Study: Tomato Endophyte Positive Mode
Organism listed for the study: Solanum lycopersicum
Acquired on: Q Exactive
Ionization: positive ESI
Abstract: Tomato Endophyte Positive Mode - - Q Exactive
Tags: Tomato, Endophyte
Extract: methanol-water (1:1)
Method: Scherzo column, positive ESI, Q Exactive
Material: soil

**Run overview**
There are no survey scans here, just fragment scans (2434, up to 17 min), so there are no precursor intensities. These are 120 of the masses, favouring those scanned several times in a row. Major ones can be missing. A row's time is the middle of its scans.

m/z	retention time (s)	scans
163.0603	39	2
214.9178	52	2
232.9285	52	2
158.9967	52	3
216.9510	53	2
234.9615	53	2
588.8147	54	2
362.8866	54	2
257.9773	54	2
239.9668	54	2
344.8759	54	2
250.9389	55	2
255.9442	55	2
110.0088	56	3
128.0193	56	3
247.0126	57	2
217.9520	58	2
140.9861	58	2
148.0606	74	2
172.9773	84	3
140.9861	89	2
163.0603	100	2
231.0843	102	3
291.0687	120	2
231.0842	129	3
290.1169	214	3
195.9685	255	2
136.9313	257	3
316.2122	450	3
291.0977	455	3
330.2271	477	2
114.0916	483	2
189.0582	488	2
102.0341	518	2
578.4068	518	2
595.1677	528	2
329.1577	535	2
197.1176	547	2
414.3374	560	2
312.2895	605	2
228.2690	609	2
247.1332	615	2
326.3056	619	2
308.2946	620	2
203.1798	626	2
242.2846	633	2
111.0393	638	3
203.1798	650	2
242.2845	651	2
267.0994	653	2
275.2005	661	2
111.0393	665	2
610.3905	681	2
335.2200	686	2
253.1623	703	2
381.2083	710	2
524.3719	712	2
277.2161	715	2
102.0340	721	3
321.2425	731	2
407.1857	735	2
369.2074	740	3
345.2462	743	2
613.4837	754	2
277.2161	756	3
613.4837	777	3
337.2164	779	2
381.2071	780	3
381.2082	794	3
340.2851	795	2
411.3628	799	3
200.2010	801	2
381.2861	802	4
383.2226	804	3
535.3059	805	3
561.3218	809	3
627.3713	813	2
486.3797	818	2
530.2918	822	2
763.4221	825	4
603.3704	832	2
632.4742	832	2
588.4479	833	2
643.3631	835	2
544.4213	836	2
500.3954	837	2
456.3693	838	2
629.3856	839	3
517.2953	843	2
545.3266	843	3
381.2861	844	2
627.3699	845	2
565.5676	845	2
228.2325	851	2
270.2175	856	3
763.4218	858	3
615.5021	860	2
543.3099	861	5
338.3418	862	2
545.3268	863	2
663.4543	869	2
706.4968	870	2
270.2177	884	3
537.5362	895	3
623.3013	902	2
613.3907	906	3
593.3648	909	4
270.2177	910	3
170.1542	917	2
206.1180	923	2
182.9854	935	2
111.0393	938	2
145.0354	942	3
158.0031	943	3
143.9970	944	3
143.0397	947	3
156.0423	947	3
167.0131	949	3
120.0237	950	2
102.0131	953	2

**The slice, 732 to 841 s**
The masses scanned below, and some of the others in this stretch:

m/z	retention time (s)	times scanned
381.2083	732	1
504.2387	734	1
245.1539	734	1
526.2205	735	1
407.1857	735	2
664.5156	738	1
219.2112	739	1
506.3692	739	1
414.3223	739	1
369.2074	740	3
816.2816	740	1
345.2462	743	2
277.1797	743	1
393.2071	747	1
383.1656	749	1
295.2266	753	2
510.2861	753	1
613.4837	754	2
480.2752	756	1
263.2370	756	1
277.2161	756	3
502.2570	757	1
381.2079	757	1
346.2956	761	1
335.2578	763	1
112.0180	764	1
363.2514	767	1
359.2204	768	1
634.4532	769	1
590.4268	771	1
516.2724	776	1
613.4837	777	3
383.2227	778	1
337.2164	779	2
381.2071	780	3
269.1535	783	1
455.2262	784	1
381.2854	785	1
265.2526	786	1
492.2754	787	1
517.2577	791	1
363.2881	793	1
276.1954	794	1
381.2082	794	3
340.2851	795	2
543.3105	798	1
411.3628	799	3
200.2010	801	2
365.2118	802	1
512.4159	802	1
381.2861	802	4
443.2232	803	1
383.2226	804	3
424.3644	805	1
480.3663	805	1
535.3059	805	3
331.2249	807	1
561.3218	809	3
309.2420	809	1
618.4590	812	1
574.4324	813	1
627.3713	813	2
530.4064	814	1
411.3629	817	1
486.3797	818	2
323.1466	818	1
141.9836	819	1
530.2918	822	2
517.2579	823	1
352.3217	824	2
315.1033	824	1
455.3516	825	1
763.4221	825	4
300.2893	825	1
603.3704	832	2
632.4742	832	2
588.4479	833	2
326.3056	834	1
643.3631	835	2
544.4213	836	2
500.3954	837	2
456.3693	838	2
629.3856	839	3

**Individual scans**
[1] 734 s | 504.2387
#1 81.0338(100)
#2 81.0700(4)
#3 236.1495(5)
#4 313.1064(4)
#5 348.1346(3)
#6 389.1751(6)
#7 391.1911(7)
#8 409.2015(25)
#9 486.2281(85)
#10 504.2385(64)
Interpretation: Level 4: C30H34NO6+.
Assigned peaks: 81.0338: C5H5O+; 81.0700: C6H9+; 236.1495: C10H22NO5+; 313.1064: C18H17O5+; 389.1751: C25H25O4+; 391.1911: C25H27O4+; 409.2015: C25H29O5+ (loss of C5H5NO); 486.2281: C30H32NO5+ (loss of H2O); 504.2385: C30H34NO6+ precursor

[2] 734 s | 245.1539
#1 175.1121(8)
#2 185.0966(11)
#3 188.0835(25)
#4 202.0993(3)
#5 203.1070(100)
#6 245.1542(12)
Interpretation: Ion formula C16H21O2+; adduct and structure open. Estimated probability 1.00.
Assigned peaks: 175.1121: C12H15O+ (loss of C4H6O); 185.0966: C13H13O+ (loss of C3H8O); 188.0835: C12H12O2+•; 203.1070: C13H15O2+ (loss of C3H6); 245.1542: C16H21O2+ precursor

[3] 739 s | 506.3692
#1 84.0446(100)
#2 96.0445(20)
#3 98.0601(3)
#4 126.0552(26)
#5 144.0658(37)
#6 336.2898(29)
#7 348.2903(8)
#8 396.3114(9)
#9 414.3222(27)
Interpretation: Likely formula C26H51NO8 ([M+H]+, ion C26H52NO8+). Estimated probability 0.91. Class: Organooxygen compounds.
Assigned peaks: 84.0446: C4H6NO+; 96.0445: C5H6NO+; 126.0552: C6H8NO2+; 144.0658: C6H10NO3+; 396.3114: C23H42NO4+; 414.3222: C23H44NO5+ (loss of C3H8O3)

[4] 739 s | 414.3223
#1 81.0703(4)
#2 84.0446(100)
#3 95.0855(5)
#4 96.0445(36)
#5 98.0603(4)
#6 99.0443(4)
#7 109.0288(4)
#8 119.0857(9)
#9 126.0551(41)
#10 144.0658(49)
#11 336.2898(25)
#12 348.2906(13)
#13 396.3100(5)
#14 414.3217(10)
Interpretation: Ion formula C23H44NO5+; adduct and structure open. Estimated probability 1.00. Class: Organooxygen compounds.
Assigned peaks: 84.0446: C4H6NO+; 95.0855: C7H11+; 96.0445: C5H6NO+; 99.0443: C5H7O2+; 109.0288: C6H5O2+; 119.0857: C9H11+; 126.0551: C6H8NO2+; 144.0658: C6H10NO3+; 336.2898: C21H38NO2+ (loss of C2H6O3); 348.2906: C22H38NO2+; 396.3100: C23H42NO4+ (loss of H2O); 414.3217: C23H44NO5+ precursor

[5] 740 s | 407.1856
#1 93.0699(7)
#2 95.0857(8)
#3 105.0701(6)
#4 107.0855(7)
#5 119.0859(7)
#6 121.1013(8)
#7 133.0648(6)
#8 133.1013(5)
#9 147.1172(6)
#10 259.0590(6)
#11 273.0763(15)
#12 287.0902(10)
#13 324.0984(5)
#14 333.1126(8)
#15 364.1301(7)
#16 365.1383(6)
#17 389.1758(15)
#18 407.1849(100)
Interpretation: Ion formula C25H27O5+; adduct and structure open. Estimated probability 0.99.
Assigned peaks: 93.0699: C7H9+; 95.0857: C7H11+; 105.0701: C8H9+; 107.0855: C8H11+; 119.0859: C9H11+; 121.1013: C9H13+; 133.0648: C9H9O+; 133.1013: C10H13+; 147.1172: C11H15+; 273.0763: C15H13O5+; 324.0984: C19H16O5+•; 333.1126: C21H17O4+ (loss of C4H10O); 364.1301: C22H20O5+•; 365.1383: C22H21O5+ (loss of C3H6); 389.1758: C25H25O4+ (loss of H2O); 407.1849: C25H27O5+ precursor

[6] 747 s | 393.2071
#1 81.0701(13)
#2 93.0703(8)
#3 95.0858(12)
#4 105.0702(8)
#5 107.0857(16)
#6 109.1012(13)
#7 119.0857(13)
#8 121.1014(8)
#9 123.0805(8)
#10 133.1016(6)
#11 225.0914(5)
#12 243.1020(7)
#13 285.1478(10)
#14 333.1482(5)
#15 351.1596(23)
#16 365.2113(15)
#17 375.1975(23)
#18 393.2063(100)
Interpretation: Ion formula probably C25H29O4+. Estimated probability 0.55.
Assigned peaks: 81.0701: C6H9+; 93.0703: C7H9+; 95.0858: C7H11+; 105.0702: C8H9+; 107.0857: C8H11+; 109.1012: C8H13+; 119.0857: C9H11+; 121.1014: C9H13+; 123.0805: C8H11O+; 133.1016: C10H13+; 225.0914: C15H13O2+; 243.1020: C15H15O3+; 285.1478: C18H21O3+; 333.1482: C22H21O3+ (loss of C3H8O); 351.1596: C22H23O4+ (loss of C3H6); 365.2113: C24H29O3+ (loss of CO); 375.1975: C25H27O3+ (loss of H2O); 393.2063: C25H29O4+ precursor

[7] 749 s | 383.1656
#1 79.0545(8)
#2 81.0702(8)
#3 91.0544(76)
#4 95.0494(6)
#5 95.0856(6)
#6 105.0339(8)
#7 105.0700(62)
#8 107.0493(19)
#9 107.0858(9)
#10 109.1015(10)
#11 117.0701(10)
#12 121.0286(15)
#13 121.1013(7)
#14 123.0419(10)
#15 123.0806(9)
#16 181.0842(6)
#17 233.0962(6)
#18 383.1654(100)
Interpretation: Likely formula C26H22O3 ([M+H]+, ion C26H23O3+). Estimated probability 0.84.
Assigned peaks: 79.0545: C6H7+; 81.0702: C6H9+; 91.0544: C7H7+; 95.0494: C6H7O+; 95.0856: C7H11+; 105.0339: C7H5O+; 105.0700: C8H9+; 107.0493: C7H7O+; 107.0858: C8H11+; 109.1015: C8H13+; 117.0701: C9H9+; 121.0286: C7H5O2+; 121.1013: C9H13+; 123.0806: C8H11O+; 233.0962: C17H13O+; 383.1654: C26H23O3+ precursor

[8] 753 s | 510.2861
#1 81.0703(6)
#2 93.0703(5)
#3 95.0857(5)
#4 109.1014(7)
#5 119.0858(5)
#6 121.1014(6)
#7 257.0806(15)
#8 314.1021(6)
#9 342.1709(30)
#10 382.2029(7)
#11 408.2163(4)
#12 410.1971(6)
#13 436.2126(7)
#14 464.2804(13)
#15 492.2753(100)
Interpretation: Ion formula C30H40NO6+; adduct and structure open. Estimated probability 0.97.
Assigned peaks: 81.0703: C6H9+; 93.0703: C7H9+; 95.0857: C7H11+; 109.1014: C8H13+; 119.0858: C9H11+; 121.1014: C9H13+; 257.0806: C15H13O4+; 314.1021: C17H16NO5+; 342.1709: C20H24NO4+; 382.2029: C23H28NO4+; 408.2163: C25H30NO4+; 410.1971: C24H28NO5+; 436.2126: C26H30NO5+ (loss of C4H10O); 464.2804: C29H38NO4+ (loss of CH2O2); 492.2753: C30H38NO5+ (loss of H2O)

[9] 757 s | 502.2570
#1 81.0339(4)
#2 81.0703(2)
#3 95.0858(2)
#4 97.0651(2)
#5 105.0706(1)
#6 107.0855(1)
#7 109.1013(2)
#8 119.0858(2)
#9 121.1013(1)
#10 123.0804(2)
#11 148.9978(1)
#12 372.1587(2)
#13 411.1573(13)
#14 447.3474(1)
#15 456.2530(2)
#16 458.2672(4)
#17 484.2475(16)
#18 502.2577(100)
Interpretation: Ion formula probably C29H37NNaO5+. This ion alone may not settle the call. Estimated probability 0.78.
Assigned peaks: 81.0339: C5H5O+; 81.0703: C6H9+; 95.0858: C7H11+; 97.0651: C6H9O+; 105.0706: C8H9+; 107.0855: C8H11+; 109.1013: C8H13+; 119.0858: C9H11+; 121.1013: C9H13+; 123.0804: C8H11O+; 372.1587: C22H23NNaO3+; 456.2530: C28H35NNaO3+ (loss of CH2O2); 458.2672: C28H37NNaO3+ (loss of CO2); 484.2475: C29H35NNaO4+ (loss of H2O); 502.2577: C29H37NNaO5+ precursor

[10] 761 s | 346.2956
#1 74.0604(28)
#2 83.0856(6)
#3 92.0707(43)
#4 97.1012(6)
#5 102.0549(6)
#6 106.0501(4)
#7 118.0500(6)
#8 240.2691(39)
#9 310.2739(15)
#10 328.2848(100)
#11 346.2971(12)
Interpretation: Likely formula C19H39NO4 ([M+H]+, ion C19H40NO4+). Estimated probability 0.99.
Possible structures for C19H39NO4 [M+H]+ (probability): 16% CCCCCCCCCCCCCCC(O)C(=O)NC(CO)CO (in silico); 84% something else
Assigned peaks: 74.0604: C3H8NO+; 83.0856: C6H11+; 92.0707: C3H10NO2+; 97.1012: C7H13+; 102.0549: C4H8NO2+; 106.0501: C3H8NO3+; 118.0500: C4H8NO3+; 240.2691: C16H34N+; 310.2739: C19H36NO2+ (loss of 2 H2O); 328.2848: C19H38NO3+ (loss of H2O); 346.2971: C19H40NO4+ precursor

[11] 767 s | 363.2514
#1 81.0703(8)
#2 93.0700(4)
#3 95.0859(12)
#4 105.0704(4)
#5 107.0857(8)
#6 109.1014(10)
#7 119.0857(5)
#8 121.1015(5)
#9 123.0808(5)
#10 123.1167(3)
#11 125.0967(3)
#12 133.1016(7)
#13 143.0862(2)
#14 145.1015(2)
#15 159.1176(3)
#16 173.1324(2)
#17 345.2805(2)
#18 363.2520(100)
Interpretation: Ion formula C22H35O4+; adduct and structure open. Estimated probability 1.00.
Assigned peaks: 81.0703: C6H9+; 93.0700: C7H9+; 95.0859: C7H11+; 105.0704: C8H9+; 107.0857: C8H11+; 109.1014: C8H13+; 119.0857: C9H11+; 121.1015: C9H13+; 123.0808: C8H11O+; 123.1167: C9H15+; 125.0967: C8H13O+; 133.1016: C10H13+; 143.0862: C11H11+; 145.1015: C11H13+; 159.1176: C12H15+; 173.1324: C13H17+; 363.2520: C22H35O4+ precursor

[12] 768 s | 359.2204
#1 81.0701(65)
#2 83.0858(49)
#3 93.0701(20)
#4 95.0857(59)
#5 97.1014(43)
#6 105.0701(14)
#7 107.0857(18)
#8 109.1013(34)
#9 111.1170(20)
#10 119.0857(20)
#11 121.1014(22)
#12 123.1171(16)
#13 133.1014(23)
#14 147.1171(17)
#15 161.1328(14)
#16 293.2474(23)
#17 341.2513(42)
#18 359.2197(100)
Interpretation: Likely formula C20H32O4 ([M+Na]+, ion C20H32NaO4+). Estimated probability 0.91.
Assigned peaks: 81.0701: C6H9+; 83.0858: C6H11+; 93.0701: C7H9+; 95.0857: C7H11+; 97.1014: C7H13+; 105.0701: C8H9+; 107.0857: C8H11+; 109.1013: C8H13+; 111.1170: C8H15+; 119.0857: C9H11+; 121.1014: C9H13+; 123.1171: C9H15+; 133.1014: C10H13+; 147.1171: C11H15+; 161.1328: C12H17+; 359.2197: C20H32NaO4+ precursor

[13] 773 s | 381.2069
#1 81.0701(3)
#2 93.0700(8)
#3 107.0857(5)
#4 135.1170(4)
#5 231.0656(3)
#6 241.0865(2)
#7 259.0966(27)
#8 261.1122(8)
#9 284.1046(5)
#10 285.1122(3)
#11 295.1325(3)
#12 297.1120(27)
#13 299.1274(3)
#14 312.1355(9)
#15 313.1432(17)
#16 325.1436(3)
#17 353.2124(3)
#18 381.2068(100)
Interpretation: Ion formula probably C24H29O4+. Estimated probability 0.64.
Assigned peaks: 81.0701: C6H9+; 93.0700: C7H9+; 107.0857: C8H11+; 135.1170: C10H15+; 231.0656: C13H11O4+; 241.0865: C15H13O3+; 259.0966: C15H15O4+; 261.1122: C15H17O4+; 284.1046: C17H16O4+•; 285.1122: C17H17O4+ (loss of C7H12); 295.1325: C19H19O3+ (loss of C5H10O); 297.1120: C18H17O4+ (loss of C6H12); 299.1274: C18H19O4+ (loss of C6H10); 312.1355: C19H20O4+•; 313.1432: C19H21O4+ (loss of C5H8); 325.1436: C20H21O4+ (loss of C4H8); 353.2124: C23H29O3+ (loss of CO); 381.2068: C24H29O4+ precursor

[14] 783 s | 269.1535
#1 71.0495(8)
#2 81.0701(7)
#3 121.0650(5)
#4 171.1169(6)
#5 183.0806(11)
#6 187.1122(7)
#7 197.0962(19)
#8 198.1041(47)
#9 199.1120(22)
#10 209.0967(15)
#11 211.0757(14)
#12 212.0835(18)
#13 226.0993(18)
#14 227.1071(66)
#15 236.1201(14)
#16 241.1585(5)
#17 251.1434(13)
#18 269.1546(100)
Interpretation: Ion formula C18H21O2+; adduct and structure open. Estimated probability 0.99.
Assigned peaks: 71.0495: C4H7O+; 81.0701: C6H9+; 121.0650: C8H9O+; 171.1169: C13H15+ (loss of C5H6O2); 183.0806: C13H11O+ (loss of C5H10O); 187.1122: C13H15O+ (loss of C5H6O); 197.0962: C14H13O+ (loss of C4H8O); 198.1041: C14H14O+•; 199.1120: C14H15O+ (loss of C4H6O); 209.0967: C15H13O+ (loss of C3H8O); 211.0757: C14H11O2+ (loss of C4H10); 212.0835: C14H12O2+•; 226.0993: C15H14O2+•; 227.1071: C15H15O2+ (loss of C3H6); 236.1201: C17H16O+•; 241.1585: C17H21O+ (loss of CO); 251.1434: C18H19O+ (loss of H2O); 269.1546: C18H21O2+ precursor

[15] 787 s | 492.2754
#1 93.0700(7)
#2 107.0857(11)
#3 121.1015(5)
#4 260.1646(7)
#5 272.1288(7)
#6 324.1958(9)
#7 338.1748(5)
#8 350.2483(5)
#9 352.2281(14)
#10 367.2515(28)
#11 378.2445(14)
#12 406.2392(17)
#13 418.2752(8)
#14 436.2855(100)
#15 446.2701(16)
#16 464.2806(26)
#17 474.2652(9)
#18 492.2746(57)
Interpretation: Ion formula probably C30H38NO5+. Estimated probability 0.54.
Assigned peaks: 93.0700: C7H9+; 107.0857: C8H11+; 121.1015: C9H13+; 260.1646: C16H22NO2+; 272.1288: C16H18NO3+; 324.1958: C21H26NO2+; 338.1748: C21H24NO3+; 350.2483: C24H32NO+; 352.2281: C23H30NO2+; 367.2515: C24H33NO2+•; 378.2445: C25H32NO2+; 406.2392: C26H32NO3+ (loss of C4H6O2); 418.2752: C28H36NO2+ (loss of C2H2O3); 436.2855: C28H38NO3+ (loss of C2O2); 446.2701: C29H36NO3+ (loss of CH2O2); 464.2806: C29H38NO4+ (loss of CO); 474.2652: C30H36NO4+ (loss of H2O); 492.2746: C30H38NO5+ precursor

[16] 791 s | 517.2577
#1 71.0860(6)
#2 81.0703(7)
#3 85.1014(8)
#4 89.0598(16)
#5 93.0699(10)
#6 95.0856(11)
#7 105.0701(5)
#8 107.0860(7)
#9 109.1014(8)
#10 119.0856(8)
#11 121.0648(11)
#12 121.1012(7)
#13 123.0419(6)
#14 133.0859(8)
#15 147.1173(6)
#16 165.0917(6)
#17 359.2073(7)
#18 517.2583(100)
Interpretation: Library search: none. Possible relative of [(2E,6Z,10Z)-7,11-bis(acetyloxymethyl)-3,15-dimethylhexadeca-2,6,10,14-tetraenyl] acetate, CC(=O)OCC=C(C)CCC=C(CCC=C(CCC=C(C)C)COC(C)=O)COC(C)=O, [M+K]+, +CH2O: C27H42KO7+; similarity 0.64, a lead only. Formula candidates: C25H42O9P+ 0.51; C24H41N2O8S+ 0.10. Assuming C25H42O9P+: assigned product ions: 165.0917 C10H13O2+, 147.1173 C11H15+, 133.0859 C6H13O3+, 121.1012 C9H13+, 121.0648 C8H9O+, 119.0856 C9H11+, 109.1014 C8H13+, 107.0860 C8H11+, 105.0701 C8H9+, 95.0856 C7H11+, 93.0699 C7H9+, 89.0598 C4H9O2+, 85.1014 C6H13+, 81.0703 C6H9+, 71.0860 C5H11+.

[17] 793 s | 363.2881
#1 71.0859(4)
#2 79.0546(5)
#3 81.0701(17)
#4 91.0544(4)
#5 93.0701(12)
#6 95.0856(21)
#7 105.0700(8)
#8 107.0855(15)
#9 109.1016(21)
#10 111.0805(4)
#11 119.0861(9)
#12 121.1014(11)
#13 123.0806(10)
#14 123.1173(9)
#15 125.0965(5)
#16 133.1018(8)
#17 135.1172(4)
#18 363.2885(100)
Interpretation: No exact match. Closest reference: FA 20:3 ([M+H]+ 307.2632), shifted by +56.0262 (+C3H4O). So [M+H]+ of C23H38O3. The formula is firmer than the structure.
Assigned peaks: 79.0546: C6H7+; 81.0701: C6H9+; 91.0544: C7H7+; 93.0701: C7H9+; 95.0856: C7H11+; 105.0700: C8H9+; 107.0855: C8H11+; 109.1016: C8H13+; 111.0805: C7H11O+; 119.0861: C9H11+; 121.1014: C9H13+; 123.0806: C8H11O+; 123.1173: C9H15+; 125.0965: C8H13O+; 133.1018: C10H13+; 135.1172: C10H15+; 363.2885: C23H39O3+ precursor

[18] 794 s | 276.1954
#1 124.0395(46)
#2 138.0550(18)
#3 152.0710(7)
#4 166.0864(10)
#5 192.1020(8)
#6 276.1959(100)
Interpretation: Likely formula C17H25NO2 ([M+H]+, ion C17H26NO2+). Estimated probability 0.92.
Possible structures for C17H25NO2 [M+H]+ (probability): 20% CCC1Oc2cc[nH]c(=O)c2C2C(C)CC(C)CC12C; 9% CC1CC(C)C2c3c(ccn(O)c3=O)CC(C)C2(C)C1; 71% something else
Assigned peaks: 124.0395: C6H6NO2+; 138.0550: C7H8NO2+; 152.0710: C8H10NO2+; 166.0864: C9H12NO2+; 192.1020: C11H14NO2+ (loss of C6H12); 276.1959: C17H26NO2+ precursor

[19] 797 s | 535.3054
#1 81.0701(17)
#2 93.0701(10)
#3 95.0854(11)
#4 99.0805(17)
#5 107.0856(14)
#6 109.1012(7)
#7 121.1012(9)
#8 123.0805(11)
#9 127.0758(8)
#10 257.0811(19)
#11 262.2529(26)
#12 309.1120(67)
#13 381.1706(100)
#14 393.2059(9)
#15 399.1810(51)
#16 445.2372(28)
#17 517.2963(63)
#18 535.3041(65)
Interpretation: Ion formula probably C33H43O6+. Estimated probability 0.57.
Assigned peaks: 81.0701: C6H9+; 93.0701: C7H9+; 95.0854: C7H11+; 99.0805: C6H11O+; 107.0856: C8H11+; 109.1012: C8H13+; 121.1012: C9H13+; 123.0805: C8H11O+; 127.0758: C7H11O2+; 257.0811: C15H13O4+; 309.1120: C19H17O4+; 381.1706: C23H25O5+; 393.2059: C25H29O4+; 399.1810: C23H27O6+; 445.2372: C29H33O4+ (loss of C4H10O2); 517.2963: C33H41O5+ (loss of H2O); 535.3041: C33H43O6+ precursor

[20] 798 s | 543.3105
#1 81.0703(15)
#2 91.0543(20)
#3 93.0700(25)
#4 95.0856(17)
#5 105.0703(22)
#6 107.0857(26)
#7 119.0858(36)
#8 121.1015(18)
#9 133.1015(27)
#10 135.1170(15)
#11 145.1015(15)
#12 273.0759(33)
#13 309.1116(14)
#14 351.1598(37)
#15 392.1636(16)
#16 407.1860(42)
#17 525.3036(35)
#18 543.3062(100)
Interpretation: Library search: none. Formula candidates: C35H43O5+ 0.60; C27H47N2O7S+ 0.32. Assuming C35H43O5+: peaks explained: 525.3036 C35H41O4+, 407.1860 C25H27O5+, 351.1598 C22H23O4+, 309.1116 C19H17O4+, 273.0759 C15H13O5+, 145.1015 C11H13+, 135.1170 C10H15+, 133.1015 C10H13+, 121.1015 C9H13+, 119.0858 C9H11+, 107.0857 C8H11+, 105.0703 C8H9+, 95.0856 C7H11+, 93.0700 C7H9+, 91.0543 C7H7+, 81.0703 C6H9+.

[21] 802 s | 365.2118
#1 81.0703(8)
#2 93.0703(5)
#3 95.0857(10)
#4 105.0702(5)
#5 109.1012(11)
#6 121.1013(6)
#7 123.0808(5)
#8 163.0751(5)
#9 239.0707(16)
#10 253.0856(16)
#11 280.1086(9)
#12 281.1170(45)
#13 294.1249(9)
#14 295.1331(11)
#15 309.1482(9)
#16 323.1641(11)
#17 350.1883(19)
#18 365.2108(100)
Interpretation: Ion formula probably C24H29O3+. Estimated probability 0.55.
Assigned peaks: 81.0703: C6H9+; 93.0703: C7H9+; 95.0857: C7H11+; 105.0702: C8H9+; 109.1012: C8H13+; 121.1013: C9H13+; 123.0808: C8H11O+; 163.0751: C10H11O2+; 239.0707: C15H11O3+; 253.0856: C16H13O3+; 280.1086: C18H16O3+•; 281.1170: C18H17O3+ (loss of C6H12); 294.1249: C19H18O3+•; 295.1331: C19H19O3+ (loss of C5H10); 309.1482: C20H21O3+ (loss of C4H8); 323.1641: C21H23O3+ (loss of C3H6); 350.1883: C23H26O3+•; 365.2108: C24H29O3+ precursor

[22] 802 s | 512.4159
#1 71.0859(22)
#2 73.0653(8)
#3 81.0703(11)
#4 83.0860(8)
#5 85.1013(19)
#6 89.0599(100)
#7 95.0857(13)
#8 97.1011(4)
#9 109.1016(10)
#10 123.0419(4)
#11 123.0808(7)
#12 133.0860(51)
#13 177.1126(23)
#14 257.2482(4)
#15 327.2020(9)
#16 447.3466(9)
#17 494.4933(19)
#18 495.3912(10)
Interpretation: Likely formula C26H54O8 ([M+NH4]+, ion C26H58NO8+). Estimated probability 0.99.
Possible structures for C26H54O8 [M+NH4]+ (probability): 45% Dodecylheptaglycol, CCCCCCCCCCCCOCCOCCOCCOCCOCCOCCOCCO; 55% something else
Assigned peaks: 71.0859: C5H11+; 73.0653: C4H9O+; 81.0703: C6H9+; 83.0860: C6H11+; 85.1013: C6H13+; 89.0599: C4H9O2+; 95.0857: C7H11+; 97.1011: C7H13+; 109.1016: C8H13+; 123.0808: C8H11O+; 133.0860: C6H13O3+; 177.1126: C8H17O4+; 257.2482: C16H33O2+; 327.2020: C14H31O8+; 495.3912: C26H55O8+ (loss of NH3)

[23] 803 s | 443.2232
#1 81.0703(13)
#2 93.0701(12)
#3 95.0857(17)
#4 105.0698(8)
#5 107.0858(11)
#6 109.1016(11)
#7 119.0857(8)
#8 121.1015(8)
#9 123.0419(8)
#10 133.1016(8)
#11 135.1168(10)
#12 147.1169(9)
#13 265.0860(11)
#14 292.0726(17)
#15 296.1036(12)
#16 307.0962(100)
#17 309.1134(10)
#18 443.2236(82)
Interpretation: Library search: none. Formula candidates: C29H31O4+ 0.47. Small ions: 147.1169 C11H15+, 135.1168 C10H15+, 133.1016 C10H13+, 121.1015 C9H13+, 119.0857 C9H11+, 109.1016 C8H13+, 107.0858 C8H11+, 105.0698 C8H9+, 95.0857 C7H11+, 93.0701 C7H9+, 81.0703 C6H9+.

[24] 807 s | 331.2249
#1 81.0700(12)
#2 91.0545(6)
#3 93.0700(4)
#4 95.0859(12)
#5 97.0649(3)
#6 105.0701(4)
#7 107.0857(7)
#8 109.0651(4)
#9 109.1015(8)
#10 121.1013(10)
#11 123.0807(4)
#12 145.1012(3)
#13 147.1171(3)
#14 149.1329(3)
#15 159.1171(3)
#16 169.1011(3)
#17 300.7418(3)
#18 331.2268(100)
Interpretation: Ion formula C19H32NaO3+; adduct and structure open. This ion alone may not settle the call. Estimated probability 0.98.
Assigned peaks: 81.0700: C6H9+; 91.0545: C7H7+; 93.0700: C7H9+; 95.0859: C7H11+; 97.0649: C6H9O+; 105.0701: C8H9+; 107.0857: C8H11+; 109.0651: C7H9O+; 109.1015: C8H13+; 121.1013: C9H13+; 123.0807: C8H11O+; 145.1012: C11H13+; 147.1171: C11H15+; 149.1329: C11H17+; 159.1171: C12H15+; 169.1011: C13H13+; 331.2268: C19H32NaO3+ precursor

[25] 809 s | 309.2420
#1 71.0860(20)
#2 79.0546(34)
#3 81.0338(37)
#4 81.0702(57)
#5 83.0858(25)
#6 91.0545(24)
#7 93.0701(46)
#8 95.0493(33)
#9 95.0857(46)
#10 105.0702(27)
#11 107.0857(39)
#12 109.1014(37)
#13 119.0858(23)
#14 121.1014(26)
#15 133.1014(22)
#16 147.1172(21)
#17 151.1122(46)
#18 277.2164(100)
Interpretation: Likely the lipid FA 18:3;O methyl ester (C19H32O3, [M+H]+). Estimated probability 0.74.
Assigned peaks: 71.0860: C5H11+; 79.0546: C6H7+; 81.0338: C5H5O+; 81.0702: C6H9+; 83.0858: C6H11+; 91.0545: C7H7+; 93.0701: C7H9+; 95.0493: C6H7O+; 95.0857: C7H11+; 105.0702: C8H9+; 107.0857: C8H11+; 109.1014: C8H13+; 119.0858: C9H11+; 121.1014: C9H13+; 133.1014: C10H13+; 147.1172: C11H15+; 151.1122: C10H15O+; 277.2164: C18H29O2+ (loss of CH4O)

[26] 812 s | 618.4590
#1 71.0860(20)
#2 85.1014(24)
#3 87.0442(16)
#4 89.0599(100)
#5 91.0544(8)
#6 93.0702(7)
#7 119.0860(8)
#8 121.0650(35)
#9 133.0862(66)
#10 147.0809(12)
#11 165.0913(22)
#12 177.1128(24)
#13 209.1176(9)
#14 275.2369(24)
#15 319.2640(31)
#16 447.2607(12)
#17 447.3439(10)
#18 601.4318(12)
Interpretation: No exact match. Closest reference: Nonoxynol-9, CCCCCCCCCc1ccc(OCCOCCOCCOCCOCCOCCOCCOCCOCCO)cc1 ([M+NH4]+ 634.4525), shifted by -15.9949 (-O). Likely C33H60O9, observed as [M+NH4]+. Probably one oxygen fewer (a deoxy form); the site is not known. The link is tentative.
Assigned peaks: 71.0860: C5H11+; 85.1014: C6H13+; 87.0442: C4H7O2+; 91.0544: C7H7+; 93.0702: C7H9+; 119.0860: C9H11+; 121.0650: C8H9O+; 147.0809: C10H11O+; 165.0913: C10H13O2+; 209.1176: C12H17O3+; 275.2369: C19H31O+; 319.2640: C21H35O2+; 601.4318: C33H61O9+ (loss of NH3)

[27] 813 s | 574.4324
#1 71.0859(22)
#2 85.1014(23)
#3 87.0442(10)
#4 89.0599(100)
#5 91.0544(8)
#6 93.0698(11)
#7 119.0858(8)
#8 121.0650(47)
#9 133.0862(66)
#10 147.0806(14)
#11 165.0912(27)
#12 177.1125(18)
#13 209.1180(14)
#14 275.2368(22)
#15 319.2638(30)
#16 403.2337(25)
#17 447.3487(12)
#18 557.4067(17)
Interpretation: Likely formula C31H56O8 ([M+NH4]+, ion C31H60NO8+). Estimated probability 0.96.
Possible structures for C31H56O8 [M+NH4]+ (probability): 15% CCCCCCCCCCCc1ccc(OCCOCCOCCOCCOCCOCCOCCO)cc1 (in silico); 85% something else
Assigned peaks: 71.0859: C5H11+; 85.1014: C6H13+; 87.0442: C4H7O2+; 91.0544: C7H7+; 93.0698: C7H9+; 119.0858: C9H11+; 121.0650: C8H9O+; 147.0806: C10H11O+; 165.0912: C10H13O2+; 209.1180: C12H17O3+; 275.2368: C19H31O+; 403.2337: C20H35O8+; 447.3487: C28H47O4+; 557.4067: C31H57O8+ (loss of NH3)

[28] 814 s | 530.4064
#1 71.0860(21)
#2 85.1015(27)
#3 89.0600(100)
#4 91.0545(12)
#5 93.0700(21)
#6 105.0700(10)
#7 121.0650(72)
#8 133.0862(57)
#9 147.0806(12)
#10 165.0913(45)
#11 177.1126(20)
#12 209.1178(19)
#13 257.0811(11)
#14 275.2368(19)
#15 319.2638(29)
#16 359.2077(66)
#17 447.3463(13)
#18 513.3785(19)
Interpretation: Likely formula C29H52O7 ([M+NH4]+, ion C29H56NO7+). Estimated probability 0.99.
Assigned peaks: 71.0860: C5H11+; 85.1015: C6H13+; 91.0545: C7H7+; 93.0700: C7H9+; 105.0700: C8H9+; 121.0650: C8H9O+; 147.0806: C10H11O+; 165.0913: C10H13O2+; 209.1178: C12H17O3+; 275.2368: C19H31O+; 359.2077: C18H31O7+; 447.3463: C28H47O4+; 513.3785: C29H53O7+ (loss of NH3)

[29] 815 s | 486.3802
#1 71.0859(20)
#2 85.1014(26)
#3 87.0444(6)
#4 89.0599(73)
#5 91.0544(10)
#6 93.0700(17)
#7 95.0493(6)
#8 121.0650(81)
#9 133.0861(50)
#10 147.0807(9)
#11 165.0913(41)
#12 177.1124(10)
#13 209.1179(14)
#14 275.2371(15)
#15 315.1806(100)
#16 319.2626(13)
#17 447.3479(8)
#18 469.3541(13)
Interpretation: Likely formula C27H48O6 ([M+NH4]+, ion C27H52NO6+). Estimated probability 0.93.
Assigned peaks: 71.0859: C5H11+; 85.1014: C6H13+; 87.0444: C4H7O2+; 91.0544: C7H7+; 93.0700: C7H9+; 95.0493: C6H7O+; 121.0650: C8H9O+; 147.0807: C10H11O+; 165.0913: C10H13O2+; 209.1179: C12H17O3+; 315.1806: C16H27O6+; 469.3541: C27H49O6+ (loss of NH3)

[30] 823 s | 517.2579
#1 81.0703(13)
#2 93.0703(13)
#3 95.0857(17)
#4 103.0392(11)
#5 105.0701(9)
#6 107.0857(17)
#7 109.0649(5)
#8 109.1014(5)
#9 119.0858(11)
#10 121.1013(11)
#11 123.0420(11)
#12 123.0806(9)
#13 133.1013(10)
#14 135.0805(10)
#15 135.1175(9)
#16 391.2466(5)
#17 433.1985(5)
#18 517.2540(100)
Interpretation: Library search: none. No confident formula. Small ions: 135.1175 C10H15+, 133.1013 C10H13+, 123.0806 C8H11O+, 121.1013 C9H13+, 119.0858 C9H11+, 109.1014 C8H13+, 107.0857 C8H11+, 105.0701 C8H9+, 103.0392 C4H7O3+, 95.0857 C7H11+, 93.0703 C7H9+, 81.0703 C6H9+.

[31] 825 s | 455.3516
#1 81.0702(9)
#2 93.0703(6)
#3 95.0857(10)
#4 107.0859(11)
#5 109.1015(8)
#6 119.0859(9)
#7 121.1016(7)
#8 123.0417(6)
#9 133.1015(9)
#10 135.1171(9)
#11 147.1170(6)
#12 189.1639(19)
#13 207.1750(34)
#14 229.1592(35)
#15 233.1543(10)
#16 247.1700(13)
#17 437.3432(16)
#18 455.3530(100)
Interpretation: Ion formula C30H47O3+; adduct and structure open. Estimated probability 1.00. Class: Prenol lipids.
Assigned peaks: 81.0702: C6H9+; 93.0703: C7H9+; 95.0857: C7H11+; 107.0859: C8H11+; 109.1015: C8H13+; 119.0859: C9H11+; 121.1016: C9H13+; 133.1015: C10H13+; 135.1171: C10H15+; 147.1170: C11H15+; 189.1639: C14H21+; 207.1750: C14H23O+; 229.1592: C16H21O+; 233.1543: C15H21O2+; 247.1700: C16H23O2+; 437.3432: C30H45O2+ (loss of H2O); 455.3530: C30H47O3+ precursor

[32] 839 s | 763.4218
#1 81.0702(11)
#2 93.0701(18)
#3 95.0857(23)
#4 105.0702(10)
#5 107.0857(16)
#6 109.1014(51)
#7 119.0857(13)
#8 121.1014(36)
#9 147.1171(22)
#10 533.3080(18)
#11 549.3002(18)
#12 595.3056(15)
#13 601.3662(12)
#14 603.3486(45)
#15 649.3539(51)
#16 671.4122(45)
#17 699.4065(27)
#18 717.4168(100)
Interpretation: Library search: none. No confident formula. Precursor loses CH2O2 to 717.4168, CH2O2 + H2O to 699.4065. Small ions: 147.1171 C11H15+, 121.1014 C9H13+, 119.0857 C9H11+, 109.1014 C8H13+, 107.0857 C8H11+, 105.0702 C8H9+, 95.0857 C7H11+, 93.0701 C7H9+, 81.0702 C6H9+.

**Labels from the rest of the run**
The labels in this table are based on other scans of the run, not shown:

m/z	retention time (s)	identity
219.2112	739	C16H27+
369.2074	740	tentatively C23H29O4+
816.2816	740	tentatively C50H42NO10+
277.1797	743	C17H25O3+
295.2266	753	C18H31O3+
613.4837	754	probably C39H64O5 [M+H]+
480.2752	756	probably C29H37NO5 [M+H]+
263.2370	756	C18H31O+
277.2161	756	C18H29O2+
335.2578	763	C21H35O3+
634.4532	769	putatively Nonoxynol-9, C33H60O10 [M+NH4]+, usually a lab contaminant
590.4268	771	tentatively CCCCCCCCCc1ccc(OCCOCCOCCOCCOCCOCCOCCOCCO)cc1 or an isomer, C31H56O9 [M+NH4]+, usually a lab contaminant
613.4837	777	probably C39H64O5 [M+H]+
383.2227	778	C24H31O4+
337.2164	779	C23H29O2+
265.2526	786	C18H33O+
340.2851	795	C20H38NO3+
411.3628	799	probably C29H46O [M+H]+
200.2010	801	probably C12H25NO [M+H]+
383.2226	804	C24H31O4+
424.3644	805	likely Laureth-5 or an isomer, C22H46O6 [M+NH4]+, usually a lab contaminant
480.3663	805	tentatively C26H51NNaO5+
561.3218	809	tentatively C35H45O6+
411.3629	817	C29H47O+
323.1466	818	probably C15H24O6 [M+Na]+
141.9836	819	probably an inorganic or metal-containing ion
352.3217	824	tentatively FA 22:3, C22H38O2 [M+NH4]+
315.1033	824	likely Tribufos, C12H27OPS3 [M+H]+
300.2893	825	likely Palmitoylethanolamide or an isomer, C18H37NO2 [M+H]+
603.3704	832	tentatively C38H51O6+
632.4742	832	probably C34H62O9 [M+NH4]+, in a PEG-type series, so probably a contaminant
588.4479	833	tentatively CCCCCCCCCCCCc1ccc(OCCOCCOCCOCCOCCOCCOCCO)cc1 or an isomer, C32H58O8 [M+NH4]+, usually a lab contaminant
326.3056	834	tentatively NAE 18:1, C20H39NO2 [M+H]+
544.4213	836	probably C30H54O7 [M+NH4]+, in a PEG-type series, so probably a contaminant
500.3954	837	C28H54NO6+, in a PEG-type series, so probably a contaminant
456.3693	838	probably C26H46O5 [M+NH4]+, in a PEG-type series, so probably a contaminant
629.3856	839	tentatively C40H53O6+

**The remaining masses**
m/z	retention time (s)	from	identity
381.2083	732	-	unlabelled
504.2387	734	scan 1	C30H34NO6+
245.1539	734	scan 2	C16H21O2+
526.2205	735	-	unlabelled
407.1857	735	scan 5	C25H27O5+
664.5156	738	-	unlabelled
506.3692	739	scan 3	probably C26H51NO8 [M+H]+
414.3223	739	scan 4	C23H44NO5+
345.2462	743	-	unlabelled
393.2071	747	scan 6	tentatively C25H29O4+
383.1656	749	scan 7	probably C26H22O3 [M+H]+
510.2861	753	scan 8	C30H40NO6+
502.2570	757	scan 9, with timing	probably [M+Na]+ of the molecule that gives 480.2752 (C29H37NO5)
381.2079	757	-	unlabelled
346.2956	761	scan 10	probably C19H39NO4 [M+H]+
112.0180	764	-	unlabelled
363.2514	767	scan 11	C22H35O4+
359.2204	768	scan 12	probably C20H32O4 [M+Na]+
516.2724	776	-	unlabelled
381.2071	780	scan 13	tentatively C24H29O4+
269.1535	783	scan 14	C18H21O2+
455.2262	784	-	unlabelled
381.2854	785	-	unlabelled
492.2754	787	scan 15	tentatively C30H38NO5+
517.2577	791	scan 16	unlabelled
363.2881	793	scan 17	probably C23H38O3 [M+H]+
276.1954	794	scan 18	probably C17H25NO2 [M+H]+
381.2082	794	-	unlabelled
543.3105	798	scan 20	unlabelled
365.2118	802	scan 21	tentatively C24H29O3+
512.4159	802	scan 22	probably C26H54O8 [M+NH4]+
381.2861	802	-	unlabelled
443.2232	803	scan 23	unlabelled
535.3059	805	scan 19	tentatively C33H43O6+
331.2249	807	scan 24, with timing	probably [M+Na]+ of the molecule that gives 309.2420 (likely FA 18:3;O methyl ester)
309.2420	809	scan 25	likely FA 18:3;O methyl ester, C19H32O3 [M+H]+
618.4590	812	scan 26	probably C33H60O9 [M+NH4]+
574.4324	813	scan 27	probably C31H56O8 [M+NH4]+
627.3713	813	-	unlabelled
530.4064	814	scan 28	probably C29H52O7 [M+NH4]+
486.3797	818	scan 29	probably C27H48O6 [M+NH4]+
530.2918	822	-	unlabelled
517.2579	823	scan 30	unlabelled
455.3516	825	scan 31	C30H47O3+
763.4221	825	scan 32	unlabelled
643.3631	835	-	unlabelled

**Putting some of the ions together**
- At 756 s, 2 masses probably come from one molecule, C29H37NO5: 480.2752 [M+H]+ and 502.2570 [M+Na]+.
- At 809 s, 2 masses probably come from one molecule, likely FA 18:3;O methyl ester (C19H32O3): 309.2420 [M+H]+ and 331.2249 [M+Na]+.